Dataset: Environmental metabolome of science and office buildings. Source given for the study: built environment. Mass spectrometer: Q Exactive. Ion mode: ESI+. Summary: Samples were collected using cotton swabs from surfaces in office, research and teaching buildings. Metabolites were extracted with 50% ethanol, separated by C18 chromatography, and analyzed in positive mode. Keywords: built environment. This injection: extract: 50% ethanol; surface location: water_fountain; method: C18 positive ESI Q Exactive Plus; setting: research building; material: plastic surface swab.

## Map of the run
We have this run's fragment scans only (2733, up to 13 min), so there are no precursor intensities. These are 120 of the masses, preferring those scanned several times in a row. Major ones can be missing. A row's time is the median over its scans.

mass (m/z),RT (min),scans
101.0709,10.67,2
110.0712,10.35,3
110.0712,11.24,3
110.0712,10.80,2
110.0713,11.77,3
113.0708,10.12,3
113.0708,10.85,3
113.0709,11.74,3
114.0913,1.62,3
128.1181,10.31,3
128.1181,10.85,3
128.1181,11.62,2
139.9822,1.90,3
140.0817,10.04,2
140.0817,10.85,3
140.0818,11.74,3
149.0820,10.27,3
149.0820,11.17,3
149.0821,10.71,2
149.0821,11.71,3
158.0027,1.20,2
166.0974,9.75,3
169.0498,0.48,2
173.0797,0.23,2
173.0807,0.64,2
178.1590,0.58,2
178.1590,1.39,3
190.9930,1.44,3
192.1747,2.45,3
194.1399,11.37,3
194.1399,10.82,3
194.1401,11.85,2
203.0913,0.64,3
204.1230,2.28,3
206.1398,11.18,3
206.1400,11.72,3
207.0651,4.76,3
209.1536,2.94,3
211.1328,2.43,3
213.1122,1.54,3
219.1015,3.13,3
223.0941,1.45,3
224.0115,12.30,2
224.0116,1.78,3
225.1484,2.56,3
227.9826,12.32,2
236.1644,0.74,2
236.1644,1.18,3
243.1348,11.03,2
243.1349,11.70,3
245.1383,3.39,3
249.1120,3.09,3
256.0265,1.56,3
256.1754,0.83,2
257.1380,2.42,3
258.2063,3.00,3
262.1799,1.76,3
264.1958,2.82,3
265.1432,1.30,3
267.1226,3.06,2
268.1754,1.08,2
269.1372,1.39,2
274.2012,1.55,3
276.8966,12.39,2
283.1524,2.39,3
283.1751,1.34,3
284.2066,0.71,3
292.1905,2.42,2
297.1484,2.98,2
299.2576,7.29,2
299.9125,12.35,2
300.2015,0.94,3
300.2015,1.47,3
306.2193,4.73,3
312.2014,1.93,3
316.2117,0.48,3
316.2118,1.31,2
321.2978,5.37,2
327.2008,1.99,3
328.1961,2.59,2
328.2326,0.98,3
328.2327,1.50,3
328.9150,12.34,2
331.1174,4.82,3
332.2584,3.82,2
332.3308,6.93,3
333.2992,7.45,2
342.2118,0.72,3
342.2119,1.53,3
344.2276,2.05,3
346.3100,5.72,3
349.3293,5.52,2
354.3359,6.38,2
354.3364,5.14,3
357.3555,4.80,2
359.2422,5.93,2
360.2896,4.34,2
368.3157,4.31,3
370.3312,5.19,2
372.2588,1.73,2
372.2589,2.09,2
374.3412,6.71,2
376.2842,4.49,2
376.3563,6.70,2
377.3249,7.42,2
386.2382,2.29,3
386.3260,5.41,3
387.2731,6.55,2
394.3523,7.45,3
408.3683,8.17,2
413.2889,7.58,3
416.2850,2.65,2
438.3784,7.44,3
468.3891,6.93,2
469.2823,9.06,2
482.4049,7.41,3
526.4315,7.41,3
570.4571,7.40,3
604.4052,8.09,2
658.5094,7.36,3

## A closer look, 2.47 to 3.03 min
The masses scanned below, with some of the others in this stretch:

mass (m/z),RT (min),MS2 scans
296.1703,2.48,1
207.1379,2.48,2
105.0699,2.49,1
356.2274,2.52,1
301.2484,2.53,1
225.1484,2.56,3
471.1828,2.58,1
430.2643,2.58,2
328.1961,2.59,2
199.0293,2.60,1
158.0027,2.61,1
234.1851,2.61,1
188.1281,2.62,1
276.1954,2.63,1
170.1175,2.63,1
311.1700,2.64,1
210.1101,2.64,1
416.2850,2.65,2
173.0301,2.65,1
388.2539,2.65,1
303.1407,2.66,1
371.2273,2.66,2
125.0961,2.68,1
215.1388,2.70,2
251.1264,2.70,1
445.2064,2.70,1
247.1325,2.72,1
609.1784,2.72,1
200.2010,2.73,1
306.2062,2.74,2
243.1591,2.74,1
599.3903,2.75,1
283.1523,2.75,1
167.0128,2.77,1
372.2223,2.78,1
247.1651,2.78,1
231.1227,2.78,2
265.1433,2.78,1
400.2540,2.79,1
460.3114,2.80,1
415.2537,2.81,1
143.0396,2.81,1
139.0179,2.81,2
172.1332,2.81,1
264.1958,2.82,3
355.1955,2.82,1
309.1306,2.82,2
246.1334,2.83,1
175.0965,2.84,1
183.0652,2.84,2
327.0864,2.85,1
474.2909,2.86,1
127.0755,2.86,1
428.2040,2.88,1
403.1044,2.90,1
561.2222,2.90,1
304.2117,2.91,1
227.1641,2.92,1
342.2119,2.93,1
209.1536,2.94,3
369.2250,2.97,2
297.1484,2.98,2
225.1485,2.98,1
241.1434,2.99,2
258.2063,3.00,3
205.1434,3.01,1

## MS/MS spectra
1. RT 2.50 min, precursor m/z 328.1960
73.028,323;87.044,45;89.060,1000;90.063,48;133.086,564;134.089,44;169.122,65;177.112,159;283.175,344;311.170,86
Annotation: Likely O=COCCOCCOCCOCCOCCOCCO (C13H26O8, [M+NH4]+). Class: Carboxylic acids and derivatives.
Structure candidates for C13H26O8 [M+NH4]+, most likely first: O=COCCOCCOCCOCCOCCOCCO (0.75); other (0.25)
Peak assignments: 311.170 = C13H27O8+ (NH3 lost); 283.175 = C12H27O7+ (CH3NO lost); 177.112 = C8H17O4+ (piece *CCOCCOCCOCCO); 169.122 = C10H17O2+; 133.086 = C6H13O3+ (piece *CCOCCOCCO); 89.060 = C4H9O2+ (piece *CCOCCO); 87.044 = C4H7O2+; 73.028 = C3H5O2+

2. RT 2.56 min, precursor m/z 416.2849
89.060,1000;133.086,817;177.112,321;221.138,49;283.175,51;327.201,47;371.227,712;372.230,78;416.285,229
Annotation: Likely formula C18H38O9 ([M+NH4]+, ion C18H42NO9+).
Structure candidates for C18H38O9 [M+NH4]+, most likely first: 3,6,9,12,15,18,21,24-octaoxahexacosan-1-ol, CCOCCOCCOCCOCCOCCOCCOCCOCCO (0.41); other (0.59)
Peak assignments: 416.285 = C18H42NO9+ precursor; 371.227 = C16H35O9+ (C2H7N lost); 327.201 = C14H31O8+ (C4H11NO lost); 283.175 = C12H27O7+ (C6H15NO2 lost); 221.138 = C10H21O5+; 177.112 = C8H17O4+; 133.086 = C6H13O3+; 89.060 = C4H9O2+

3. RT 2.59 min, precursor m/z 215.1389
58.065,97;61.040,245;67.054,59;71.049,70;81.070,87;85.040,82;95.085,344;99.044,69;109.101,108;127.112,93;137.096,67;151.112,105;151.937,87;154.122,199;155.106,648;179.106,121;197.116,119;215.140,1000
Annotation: Likely formula C10H18N2O3 ([M+H]+, ion C10H19N2O3+).
Structure candidates for C10H18N2O3 [M+H]+, most likely first: Dethiobiotin, CC1NC(=O)NC1CCCCCC(=O)O (0.32); other (0.68)
Peak assignments: 215.140 = C10H19N2O3+ precursor; 155.106 = C9H15O2+ (CH4N2O lost); 154.122 = C9H16NO+ (CH3NO2 lost); 137.096 = C9H13O+ (CH6N2O2 lost); 127.112 = C8H15O+ (C2H4N2O2 lost); 109.101 = C8H13+ (C2H6N2O3 lost); 99.044 = C5H7O2+ (C5H12N2O lost); 95.085 = C7H11+ (C3H8N2O3 lost); 85.040 = C3H5N2O+ (C7H14O2 lost); 81.070 = C6H9+ (C4H10N2O3 lost); 71.049 = C4H7O+ (C6H12N2O2 lost); 67.054 = C5H7+ (C5H12N2O3 lost); 58.065 = C3H8N+ (C7H11NO3 lost)

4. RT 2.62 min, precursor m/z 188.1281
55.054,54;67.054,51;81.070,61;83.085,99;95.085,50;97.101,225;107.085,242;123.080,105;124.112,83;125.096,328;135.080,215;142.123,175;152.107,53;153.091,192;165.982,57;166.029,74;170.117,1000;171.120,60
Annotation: Tentatively 9-amino-9-oxononanoic acid, NC(=O)CCCCCCCC(=O)O (C9H17NO3, [M+H]+). Class: Fatty Acyls.
Structure candidates for C9H17NO3 [M+H]+, most likely first: 9-amino-9-oxononanoic acid, NC(=O)CCCCCCCC(=O)O (0.51); 8-amino-7-oxononanoic acid, CC(N)C(=O)CCCCCC(=O)O (0.07); 8-amino-2-methyl-8-oxooctanoic acid, CC(CCCCCC(N)=O)C(=O)O (0.05); other (0.37)
Peak assignments: 170.117 = C9H16NO2+ (H2O lost); 153.091 = C9H13O2+ (H2O + NH3 lost); 152.107 = C9H14NO+ (2 H2O lost); 142.123 = C8H16NO+ (CH2O2 lost); 135.080 = C9H11O+ (2 H2O + NH3 lost); 125.096 = C8H13O+ (CH5NO2 lost); 124.112 = C8H14N+ (CH2O2 + H2O lost); 123.080 = C8H11O+; 107.085 = C8H11+; 97.101 = C7H13+ (C2H5NO3 lost); 95.085 = C7H11+ (C2H7NO3 lost); 83.085 = C6H11+ (C3H7NO3 lost); 81.070 = C6H9+ (C3H9NO3 lost); 67.054 = C5H7+ (C4H11NO3 lost); 55.054 = C4H7+ (C5H11NO3 lost)

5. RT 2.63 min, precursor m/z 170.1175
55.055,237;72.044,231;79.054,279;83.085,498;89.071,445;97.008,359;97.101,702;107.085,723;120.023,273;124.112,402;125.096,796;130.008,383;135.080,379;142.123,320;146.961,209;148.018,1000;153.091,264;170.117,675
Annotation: Appears at about the same time as scan 4, and the two masses fit one molecule, C9H17NO3, as [M+H]+ there and [M+H-H2O]+ here. So this ion is probably C9H16NO2+.
Peak assignments: 170.117 = C9H16NO2+ precursor; 153.091 = C9H13O2+ (NH3 lost); 142.123 = C8H16NO+ (CO lost); 135.080 = C9H11O+ (H2O + NH3 lost); 125.096 = C8H13O+ (CH3NO lost); 124.112 = C8H14N+ (CH2O2 lost); 107.085 = C8H11+ (CH5NO2 lost); 97.101 = C7H13+ (C2H3NO2 lost); 83.085 = C6H11+ (C3H5NO2 lost); 79.054 = C6H7+ (C3H9NO2 lost); 72.044 = C3H6NO+ (C6H10O lost); 55.055 = C4H7+ (C5H9NO2 lost)

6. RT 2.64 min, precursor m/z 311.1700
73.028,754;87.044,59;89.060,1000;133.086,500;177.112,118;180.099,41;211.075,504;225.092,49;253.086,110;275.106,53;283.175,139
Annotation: Comes out with scan 1, and together they fit one molecule, C13H26O8, as [M+NH4]+ there and [M+H]+ here. Tentatively O=COCCOCCOCCOCCOCCOCCO (C13H26O8, [M+H]+). Class: Carboxylic acids and derivatives.
Structure candidates for C13H26O8 [M+H]+, most likely first: O=COCCOCCOCCOCCOCCOCCO (0.68); O=C(O)CCOCCOCCOCCOCCOCCO (0.03); other (0.29)
Peak assignments: 283.175 = C12H27O7+ (CO lost); 177.112 = C8H17O4+ (C5H10O4 lost); 133.086 = C6H13O3+ (C7H14O5 lost); 89.060 = C4H9O2+; 87.044 = C4H7O2+; 73.028 = C3H5O2+

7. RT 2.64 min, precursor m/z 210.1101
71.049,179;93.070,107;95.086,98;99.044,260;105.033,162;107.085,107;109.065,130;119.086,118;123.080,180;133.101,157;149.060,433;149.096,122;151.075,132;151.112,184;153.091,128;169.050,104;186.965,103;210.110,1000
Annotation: Elutes with scan 4, and the two masses fit one molecule, C9H17NO3, as [M+H]+ there and [M+Na]+ here. So this ion is probably C9H17NNaO3+.
Peak assignments: 210.110 = C9H17NNaO3+ precursor; 153.091 = C9H13O2+; 151.075 = C9H11O2+; 123.080 = C8H11O+; 119.086 = C9H11+; 109.065 = C7H9O+; 107.085 = C8H11+; 105.033 = C7H5O+; 99.044 = C5H7O2+ (C4H10NNaO lost); 95.086 = C7H11+ (C2H6NNaO3 lost); 93.070 = C7H9+; 71.049 = C4H7O+ (C5H10NNaO2 lost)

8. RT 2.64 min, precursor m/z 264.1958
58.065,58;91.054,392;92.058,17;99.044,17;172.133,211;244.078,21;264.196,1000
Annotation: Likely formula C16H26NO2 ([M]+, ion C16H26NO2+).
Structure candidates for C16H26NO2 [M]+, most likely first: C[N+](C)(CCCCCCC(=O)O)Cc1ccccc1 (in silico) (0.09); CCCCOC(=O)CC[N+](C)(C)Cc1ccccc1 (in silico) (0.06); other (0.85)
Peak assignments: 264.196 = C16H26NO2+ precursor; 172.133 = C9H18NO2+ (C7H8 lost); 99.044 = C5H7O2+ (C11H19N lost); 91.054 = C7H7+ (C9H19NO2 lost); 58.065 = C3H8N+

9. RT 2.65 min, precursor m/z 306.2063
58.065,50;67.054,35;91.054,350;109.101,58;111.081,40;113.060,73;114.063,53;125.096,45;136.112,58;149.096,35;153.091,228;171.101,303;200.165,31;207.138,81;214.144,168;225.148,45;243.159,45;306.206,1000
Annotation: The ion is C18H28NO3+. Class: Benzene and substituted derivatives.
Peak assignments: 306.206 = C18H28NO3+ precursor; 225.148 = C13H21O3+ (C5H7N lost); 214.144 = C11H20NO3+ (C7H8 lost); 207.138 = C13H19O2+ (C5H9NO lost); 200.165 = C11H22NO2+ (C7H6O lost); 171.101 = C9H15O3+ (C9H13N lost); 153.091 = C9H13O2+ (C9H15NO lost); 149.096 = C10H13O+ (C8H15NO2 lost); 136.112 = C9H14N+ (C9H14O3 lost); 125.096 = C8H13O+ (C10H15NO2 lost); 113.060 = C6H9O2+ (C12H19NO lost); 111.081 = C7H11O+ (C11H17NO2 lost); 109.101 = C8H13+ (C10H15NO3 lost); 91.054 = C7H7+; 67.054 = C5H7+; 58.065 = C3H8N+

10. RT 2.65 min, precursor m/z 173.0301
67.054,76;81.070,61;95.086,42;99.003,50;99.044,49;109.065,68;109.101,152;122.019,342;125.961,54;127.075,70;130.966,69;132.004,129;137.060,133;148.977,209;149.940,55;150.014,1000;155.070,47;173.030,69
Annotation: Unknown.

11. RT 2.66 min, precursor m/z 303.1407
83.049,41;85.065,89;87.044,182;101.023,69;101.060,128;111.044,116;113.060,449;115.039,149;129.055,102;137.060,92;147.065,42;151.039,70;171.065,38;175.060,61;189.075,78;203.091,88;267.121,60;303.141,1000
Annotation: Tentative composition C12H24NaO7+. Another ion of the same compound would help confirm this.
Peak assignments: 303.141 = C12H24NaO7+ precursor; 203.091 = C9H15O5+; 189.075 = C8H13O5+; 175.060 = C7H11O5+; 151.039 = C8H7O3+; 147.065 = C6H11O4+ (C6H13NaO3 lost); 137.060 = C8H9O2+; 129.055 = C6H9O3+; 115.039 = C5H7O3+; 113.060 = C6H9O2+; 111.044 = C6H7O2+; 101.060 = C5H9O2+; 101.023 = C4H5O3+; 87.044 = C4H7O2+; 85.065 = C5H9O+; 83.049 = C5H7O+

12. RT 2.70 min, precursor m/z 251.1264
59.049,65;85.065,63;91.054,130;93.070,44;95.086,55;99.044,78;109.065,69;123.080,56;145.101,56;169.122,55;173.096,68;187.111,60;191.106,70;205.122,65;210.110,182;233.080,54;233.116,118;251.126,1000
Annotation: Likely formula C12H20O4 ([M+Na]+, ion C12H20NaO4+). Another ion of the same compound would help confirm this.
Peak assignments: 251.126 = C12H20NaO4+ precursor; 191.106 = C12H15O2+; 173.096 = C12H13O+; 169.122 = C10H17O2+ (C2H3NaO2 lost); 145.101 = C11H13+; 123.080 = C8H11O+ (C4H9NaO3 lost); 109.065 = C7H9O+ (C5H11NaO3 lost); 99.044 = C5H7O2+ (C7H13NaO2 lost); 95.086 = C7H11+ (C5H9NaO4 lost); 93.070 = C7H9+ (C5H11NaO4 lost); 91.054 = C7H7+; 85.065 = C5H9O+ (C7H11NaO3 lost); 59.049 = C3H7O+ (C9H13NaO3 lost)

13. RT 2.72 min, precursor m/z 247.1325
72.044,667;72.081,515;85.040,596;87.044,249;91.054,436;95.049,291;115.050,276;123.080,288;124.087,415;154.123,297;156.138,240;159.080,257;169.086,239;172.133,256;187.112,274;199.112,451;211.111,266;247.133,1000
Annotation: The ion is C15H19O3+.
Peak assignments: 247.133 = C15H19O3+ precursor; 211.111 = C15H15O+ (2 H2O lost); 199.112 = C14H15O+ (CH4O2 lost); 187.112 = C13H15O+ (C2H4O2 lost); 169.086 = C9H13O3+ (C6H6 lost); 159.080 = C11H11O+ (C4H8O2 lost); 123.080 = C8H11O+ (C7H8O2 lost); 95.049 = C6H7O+ (C9H12O2 lost); 91.054 = C7H7+ (C8H12O3 lost); 87.044 = C4H7O2+ (C11H12O lost)

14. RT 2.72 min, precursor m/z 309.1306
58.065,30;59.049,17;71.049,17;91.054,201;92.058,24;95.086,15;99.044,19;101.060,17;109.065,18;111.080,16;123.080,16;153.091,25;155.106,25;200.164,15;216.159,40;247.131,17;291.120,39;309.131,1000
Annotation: Tentative composition C14H22NaO6+. A better scan would help confirm this.
Peak assignments: 309.131 = C14H22NaO6+ precursor; 291.120 = C14H20NaO5+ (H2O lost); 247.131 = C13H20NaO3+ (CH2O3 lost); 155.106 = C9H15O2+ (C5H7NaO4 lost); 153.091 = C9H13O2+ (C5H9NaO4 lost); 123.080 = C8H11O+ (C6H11NaO5 lost); 111.080 = C7H11O+ (C7H11NaO5 lost); 109.065 = C7H9O+; 101.060 = C5H9O2+; 99.044 = C5H7O2+; 95.086 = C7H11+; 91.054 = C7H7+; 71.049 = C4H7O+; 59.049 = C3H7O+

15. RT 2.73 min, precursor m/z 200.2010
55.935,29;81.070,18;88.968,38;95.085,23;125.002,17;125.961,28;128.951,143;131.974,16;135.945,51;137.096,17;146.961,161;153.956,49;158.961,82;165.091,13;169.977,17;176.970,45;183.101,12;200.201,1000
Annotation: Tentative composition C12H26NO+.

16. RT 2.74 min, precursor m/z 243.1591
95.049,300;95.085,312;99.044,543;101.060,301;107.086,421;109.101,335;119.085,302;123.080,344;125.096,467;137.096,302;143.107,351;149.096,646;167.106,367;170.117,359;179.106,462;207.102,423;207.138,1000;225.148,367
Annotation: Likely formula C13H22O4 ([M+H]+, ion C13H23O4+).
Peak assignments: 225.148 = C13H21O3+ (H2O lost); 207.138 = C13H19O2+ (2 H2O lost); 179.106 = C11H15O2+; 167.106 = C10H15O2+ (C3H8O2 lost); 149.096 = C10H13O+; 143.107 = C8H15O2+ (C5H8O2 lost); 137.096 = C9H13O+ (C4H10O3 lost); 125.096 = C8H13O+ (C5H10O3 lost); 123.080 = C8H11O+ (C5H12O3 lost); 119.085 = C9H11+; 109.101 = C8H13+ (C5H10O4 lost); 107.086 = C8H11+ (C5H12O4 lost); 101.060 = C5H9O2+ (C8H14O2 lost); 99.044 = C5H7O2+ (C8H16O2 lost); 95.085 = C7H11+ (C6H12O4 lost); 95.049 = C6H7O+ (C7H16O3 lost)

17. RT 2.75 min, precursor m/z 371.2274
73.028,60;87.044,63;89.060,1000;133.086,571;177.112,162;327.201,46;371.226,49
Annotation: The ion is C16H35O9+. Class: Organooxygen compounds.
Peak assignments: 371.226 = C16H35O9+ precursor; 327.201 = C14H31O8+ (C2H4O lost); 177.112 = C8H17O4+ (C8H18O5 lost); 133.086 = C6H13O3+; 89.060 = C4H9O2+; 87.044 = C4H7O2+; 73.028 = C3H5O2+

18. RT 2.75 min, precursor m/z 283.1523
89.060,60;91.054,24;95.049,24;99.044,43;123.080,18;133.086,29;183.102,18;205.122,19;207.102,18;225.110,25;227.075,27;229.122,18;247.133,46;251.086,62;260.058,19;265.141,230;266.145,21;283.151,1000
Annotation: Ranked ion formulas (unconfirmed): C13H24NaO5+ 0.17. Mass differences fit H2O to 265.141. Low-mass fragments fit 133.086 C6H13O3+, 123.080 C8H11O+, 99.044 C5H7O2+, 95.049 C6H7O+, 91.054 C7H7+, 89.060 C4H9O2+. Often a marker: 89.060 (polyethylene glycol unit); isomers are possible.

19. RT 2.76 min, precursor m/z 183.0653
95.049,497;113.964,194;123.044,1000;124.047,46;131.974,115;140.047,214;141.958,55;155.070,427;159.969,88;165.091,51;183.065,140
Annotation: [M+H]+ of Syringaldehyde (C9H10O4); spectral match. COc1cc(C=O)cc(OC)c1O. Compound class: Benzenoids / Phenols.
Peak assignments: 183.065 = C9H11O4+ precursor; 155.070 = C8H11O3+ (CO lost); 140.047 = C7H8O3+•; 123.044 = C7H7O2+ (C2H4O2 lost); 95.049 = C6H7O+ (C3H4O3 lost)

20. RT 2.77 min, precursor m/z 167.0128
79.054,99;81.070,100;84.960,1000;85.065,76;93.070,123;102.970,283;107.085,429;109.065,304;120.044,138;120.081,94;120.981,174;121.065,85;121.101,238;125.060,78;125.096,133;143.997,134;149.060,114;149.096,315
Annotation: Probably not a sample metabolite as such: calcium adduct ion, CaC5H7N2O2+.

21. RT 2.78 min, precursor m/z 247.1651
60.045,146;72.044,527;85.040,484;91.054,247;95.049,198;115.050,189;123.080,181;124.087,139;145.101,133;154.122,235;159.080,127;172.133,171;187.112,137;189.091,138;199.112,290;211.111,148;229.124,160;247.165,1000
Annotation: Tentative composition C11H23N2O4+. The call may need more than this one scan.
Peak assignments: 247.165 = C11H23N2O4+ precursor; 172.133 = C9H18NO2+ (C2H5NO2 lost); 154.122 = C9H16NO+ (C2H7NO3 lost); 123.080 = C8H11O+; 115.050 = C4H7N2O2+ (C7H16O2 lost); 95.049 = C6H7O+; 91.054 = C7H7+; 85.040 = C3H5N2O+ (C8H18O3 lost); 72.044 = C3H6NO+ (C8H17NO3 lost); 60.045 = C2H6NO+ (C9H17NO3 lost)

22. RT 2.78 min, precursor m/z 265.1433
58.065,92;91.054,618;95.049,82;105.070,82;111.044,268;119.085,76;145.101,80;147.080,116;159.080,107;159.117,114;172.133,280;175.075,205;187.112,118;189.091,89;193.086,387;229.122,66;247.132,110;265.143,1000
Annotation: Likely formula C15H20O4 ([M+H]+, ion C15H21O4+).
Peak assignments: 265.143 = C15H21O4+ precursor; 247.132 = C15H19O3+ (H2O lost); 229.122 = C15H17O2+ (2 H2O lost); 193.086 = C11H13O3+ (C4H8O lost); 189.091 = C12H13O2+ (C3H8O2 lost); 187.112 = C13H15O+ (C2H6O3 lost); 175.075 = C11H11O2+ (C4H10O2 lost); 159.117 = C12H15+ (C3H6O4 lost); 159.080 = C11H11O+ (C4H10O3 lost); 147.080 = C10H11O+ (C5H10O3 lost); 145.101 = C11H13+ (C4H8O4 lost); 119.085 = C9H11+ (C6H10O4 lost); 111.044 = C6H7O2+ (C9H14O2 lost); 105.070 = C8H9+ (C7H12O4 lost); 95.049 = C6H7O+ (C9H14O3 lost); 91.054 = C7H7+ (C8H14O4 lost)

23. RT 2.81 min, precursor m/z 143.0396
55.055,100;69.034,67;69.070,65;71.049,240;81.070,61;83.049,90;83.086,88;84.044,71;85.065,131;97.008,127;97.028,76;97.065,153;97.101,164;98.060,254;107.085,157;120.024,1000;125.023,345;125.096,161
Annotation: Low-mass fragments fit 98.060 C5H8NO+, 97.065 C6H9O+, 84.044 C4H6NO+, 83.049 C5H7O+, 81.070 C6H9+, 71.049 C4H7O+, 69.070 C5H9+, 69.034 C4H5O+.

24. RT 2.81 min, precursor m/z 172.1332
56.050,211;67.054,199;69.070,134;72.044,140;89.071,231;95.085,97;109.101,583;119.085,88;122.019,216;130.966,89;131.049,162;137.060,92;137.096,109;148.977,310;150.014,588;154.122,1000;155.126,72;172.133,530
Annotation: Likely formula C9H17NO2 ([M+H]+, ion C9H18NO2+).
Peak assignments: 172.133 = C9H18NO2+ precursor; 154.122 = C9H16NO+ (H2O lost); 137.096 = C9H13O+ (H2O + NH3 lost); 119.085 = C9H11+ (2 H2O + NH3 lost); 109.101 = C8H13+ (CH5NO2 lost); 95.085 = C7H11+ (C2H7NO2 lost); 72.044 = C3H6NO+ (C6H12O lost); 69.070 = C5H9+ (C4H9NO2 lost); 67.054 = C5H7+ (C4H11NO2 lost); 56.050 = C3H6N+ (C6H12O2 lost)

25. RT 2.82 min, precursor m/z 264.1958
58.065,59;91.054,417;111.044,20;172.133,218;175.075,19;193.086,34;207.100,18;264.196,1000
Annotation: Likely formula C16H26NO2 ([M]+, ion C16H26NO2+).
Structure candidates for C16H26NO2 [M]+, most likely first: C[N+](C)(CCCCCCC(=O)O)Cc1ccccc1 (in silico) (0.09); CCCCOC(=O)CC[N+](C)(C)Cc1ccccc1 (in silico) (0.06); other (0.85)
Peak assignments: 264.196 = C16H26NO2+ precursor; 172.133 = C9H18NO2+ (C7H8 lost); 111.044 = C6H7O2+ (C10H19N lost); 91.054 = C7H7+ (C9H19NO2 lost); 58.065 = C3H8N+

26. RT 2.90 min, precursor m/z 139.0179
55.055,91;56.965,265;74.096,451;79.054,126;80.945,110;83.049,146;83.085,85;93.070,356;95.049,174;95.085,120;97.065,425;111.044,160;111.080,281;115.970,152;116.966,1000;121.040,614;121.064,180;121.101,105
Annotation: Low-mass fragments fit 55.055 C4H7+.

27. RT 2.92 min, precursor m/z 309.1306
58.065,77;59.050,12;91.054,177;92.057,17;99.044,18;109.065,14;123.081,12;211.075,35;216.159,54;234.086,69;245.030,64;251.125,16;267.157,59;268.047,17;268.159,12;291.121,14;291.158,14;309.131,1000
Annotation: Likely formula C14H22O6 ([M+Na]+, ion C14H22NaO6+).

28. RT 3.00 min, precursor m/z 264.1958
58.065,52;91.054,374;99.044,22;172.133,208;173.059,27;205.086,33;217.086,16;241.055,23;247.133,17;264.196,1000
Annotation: Likely formula C16H26NO2 ([M]+, ion C16H26NO2+).
Structure candidates for C16H26NO2 [M]+, most likely first: C[N+](C)(CCCCCCC(=O)O)Cc1ccccc1 (in silico) (0.09); CCCCOC(=O)CC[N+](C)(C)Cc1ccccc1 (in silico) (0.06); other (0.85)
Peak assignments: 264.196 = C16H26NO2+ precursor; 172.133 = C9H18NO2+ (C7H8 lost); 99.044 = C5H7O2+ (C11H19N lost); 91.054 = C7H7+ (C9H19NO2 lost); 58.065 = C3H8N+

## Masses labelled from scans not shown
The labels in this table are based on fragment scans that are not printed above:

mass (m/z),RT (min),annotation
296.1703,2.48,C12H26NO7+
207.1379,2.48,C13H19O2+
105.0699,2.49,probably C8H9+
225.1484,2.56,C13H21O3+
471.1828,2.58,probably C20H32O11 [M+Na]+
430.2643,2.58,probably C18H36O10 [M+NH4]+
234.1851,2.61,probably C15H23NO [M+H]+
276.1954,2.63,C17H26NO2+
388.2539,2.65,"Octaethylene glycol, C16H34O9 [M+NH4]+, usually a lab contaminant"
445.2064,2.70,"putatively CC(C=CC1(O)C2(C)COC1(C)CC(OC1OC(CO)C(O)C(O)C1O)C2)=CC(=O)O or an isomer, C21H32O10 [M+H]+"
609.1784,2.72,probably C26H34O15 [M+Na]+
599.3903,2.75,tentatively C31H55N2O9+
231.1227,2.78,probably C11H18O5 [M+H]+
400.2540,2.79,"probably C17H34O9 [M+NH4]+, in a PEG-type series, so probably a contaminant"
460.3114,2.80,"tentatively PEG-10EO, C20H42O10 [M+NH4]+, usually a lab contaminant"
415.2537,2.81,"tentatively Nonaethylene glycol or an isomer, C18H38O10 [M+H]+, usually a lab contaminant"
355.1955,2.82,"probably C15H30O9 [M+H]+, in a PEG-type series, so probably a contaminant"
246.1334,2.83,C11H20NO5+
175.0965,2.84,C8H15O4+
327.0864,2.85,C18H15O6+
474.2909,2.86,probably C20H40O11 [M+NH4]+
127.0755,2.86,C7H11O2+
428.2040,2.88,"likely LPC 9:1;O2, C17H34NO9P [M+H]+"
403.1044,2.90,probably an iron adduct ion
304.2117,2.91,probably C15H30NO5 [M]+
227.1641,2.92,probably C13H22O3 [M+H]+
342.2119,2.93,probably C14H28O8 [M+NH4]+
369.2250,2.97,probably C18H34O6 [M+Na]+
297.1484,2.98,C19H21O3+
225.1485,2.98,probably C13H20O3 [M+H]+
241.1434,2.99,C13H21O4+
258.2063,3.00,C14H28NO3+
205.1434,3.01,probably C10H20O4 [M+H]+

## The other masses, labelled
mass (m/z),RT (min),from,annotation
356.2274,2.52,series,"probably a PEG-type polymer or detergent, one of a series with steps of C2H4O"
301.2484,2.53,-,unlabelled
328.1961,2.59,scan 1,"likely O=COCCOCCOCCOCCOCCOCCO, C13H26O8 [M+NH4]+, usually a lab contaminant"
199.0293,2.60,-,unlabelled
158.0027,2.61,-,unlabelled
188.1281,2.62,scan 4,"tentatively 9-amino-9-oxononanoic acid, C9H17NO3 [M+H]+"
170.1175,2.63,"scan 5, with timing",probably [M+H-H2O]+ of the molecule that gives 188.1281 (tentatively 9-amino-9-oxononanoic acid)
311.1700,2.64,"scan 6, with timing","probably [M+H]+ of the molecule that gives 328.1961 (likely O=COCCOCCOCCOCCOCCOCCO), usually a lab contaminant"
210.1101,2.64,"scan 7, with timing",probably [M+Na]+ of the molecule that gives 188.1281 (tentatively 9-amino-9-oxononanoic acid)
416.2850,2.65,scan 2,"probably C18H38O9 [M+NH4]+, in a PEG-type series, so probably a contaminant"
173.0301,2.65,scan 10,unlabelled
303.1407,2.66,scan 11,tentatively C12H24NaO7+
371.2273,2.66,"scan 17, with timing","probably [M+H]+ of the molecule that gives 388.2539 (Octaethylene glycol), usually a lab contaminant"
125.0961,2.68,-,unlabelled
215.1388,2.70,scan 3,probably C10H18N2O3 [M+H]+
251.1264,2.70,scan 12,probably C12H20O4 [M+Na]+
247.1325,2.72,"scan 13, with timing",probably [M+H-H2O]+ of the molecule that gives 265.1433 (C15H20O4)
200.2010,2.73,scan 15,tentatively C12H26NO+
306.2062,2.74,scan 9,C18H28NO3+
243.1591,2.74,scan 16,probably C13H22O4 [M+H]+
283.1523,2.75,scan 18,unlabelled
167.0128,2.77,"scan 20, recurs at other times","probably a calcium adduct ion (perhaps background, or a peak's tail)"
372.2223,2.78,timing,"probably [M+NH4]+ of the molecule that gives 355.1955 (C15H30O9), in a PEG-type series, so probably a contaminant"
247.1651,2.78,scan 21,tentatively C11H23N2O4+
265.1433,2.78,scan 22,probably C15H20O4 [M+H]+
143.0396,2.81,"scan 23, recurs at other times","unlabelled (perhaps background, or a peak's tail)"
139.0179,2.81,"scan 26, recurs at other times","unlabelled (perhaps background, or a peak's tail)"
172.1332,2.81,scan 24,probably C9H17NO2 [M+H]+
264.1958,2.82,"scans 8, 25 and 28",probably C16H26NO2 [M]+
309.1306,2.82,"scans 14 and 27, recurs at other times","probably C14H22O6 [M+Na]+ (perhaps background, or a peak's tail)"
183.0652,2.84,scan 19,"putatively Syringaldehyde, C9H10O4 [M+H]+"
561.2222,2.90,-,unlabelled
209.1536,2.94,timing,probably [M+H-H2O]+ of the molecule that gives 227.1641 (C13H22O3)

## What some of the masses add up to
- At 2.59 min, 2 masses probably come from one molecule, likely O=COCCOCCOCCOCCOCCOCCO (C13H26O8), usually a lab contaminant: 328.1961 [M+NH4]+ and 311.1700 [M+H]+.
- At 2.62 min, 3 masses probably come from one molecule, tentatively 9-amino-9-oxononanoic acid (C9H17NO3): 188.1281 [M+H]+, 210.1101 [M+Na]+ and 170.1175 [M+H-H2O]+.
- At 2.65 min, 2 masses probably come from one molecule, Octaethylene glycol (C16H34O9), usually a lab contaminant: 388.2539 [M+NH4]+ and 371.2273 [M+H]+.
- At 2.78 min, 2 masses probably come from one molecule, C15H20O4: 265.1433 [M+H]+ and 247.1325 [M+H-H2O]+.
- At 2.82 min, 2 masses probably come from one molecule, C15H30O9, in a PEG-type series, so probably a contaminant: 355.1955 [M+H]+ and 372.2223 [M+NH4]+.
- At 2.92 min, 2 masses probably come from one molecule, C13H22O3: 227.1641 [M+H]+ and 209.1536 [M+H-H2O]+.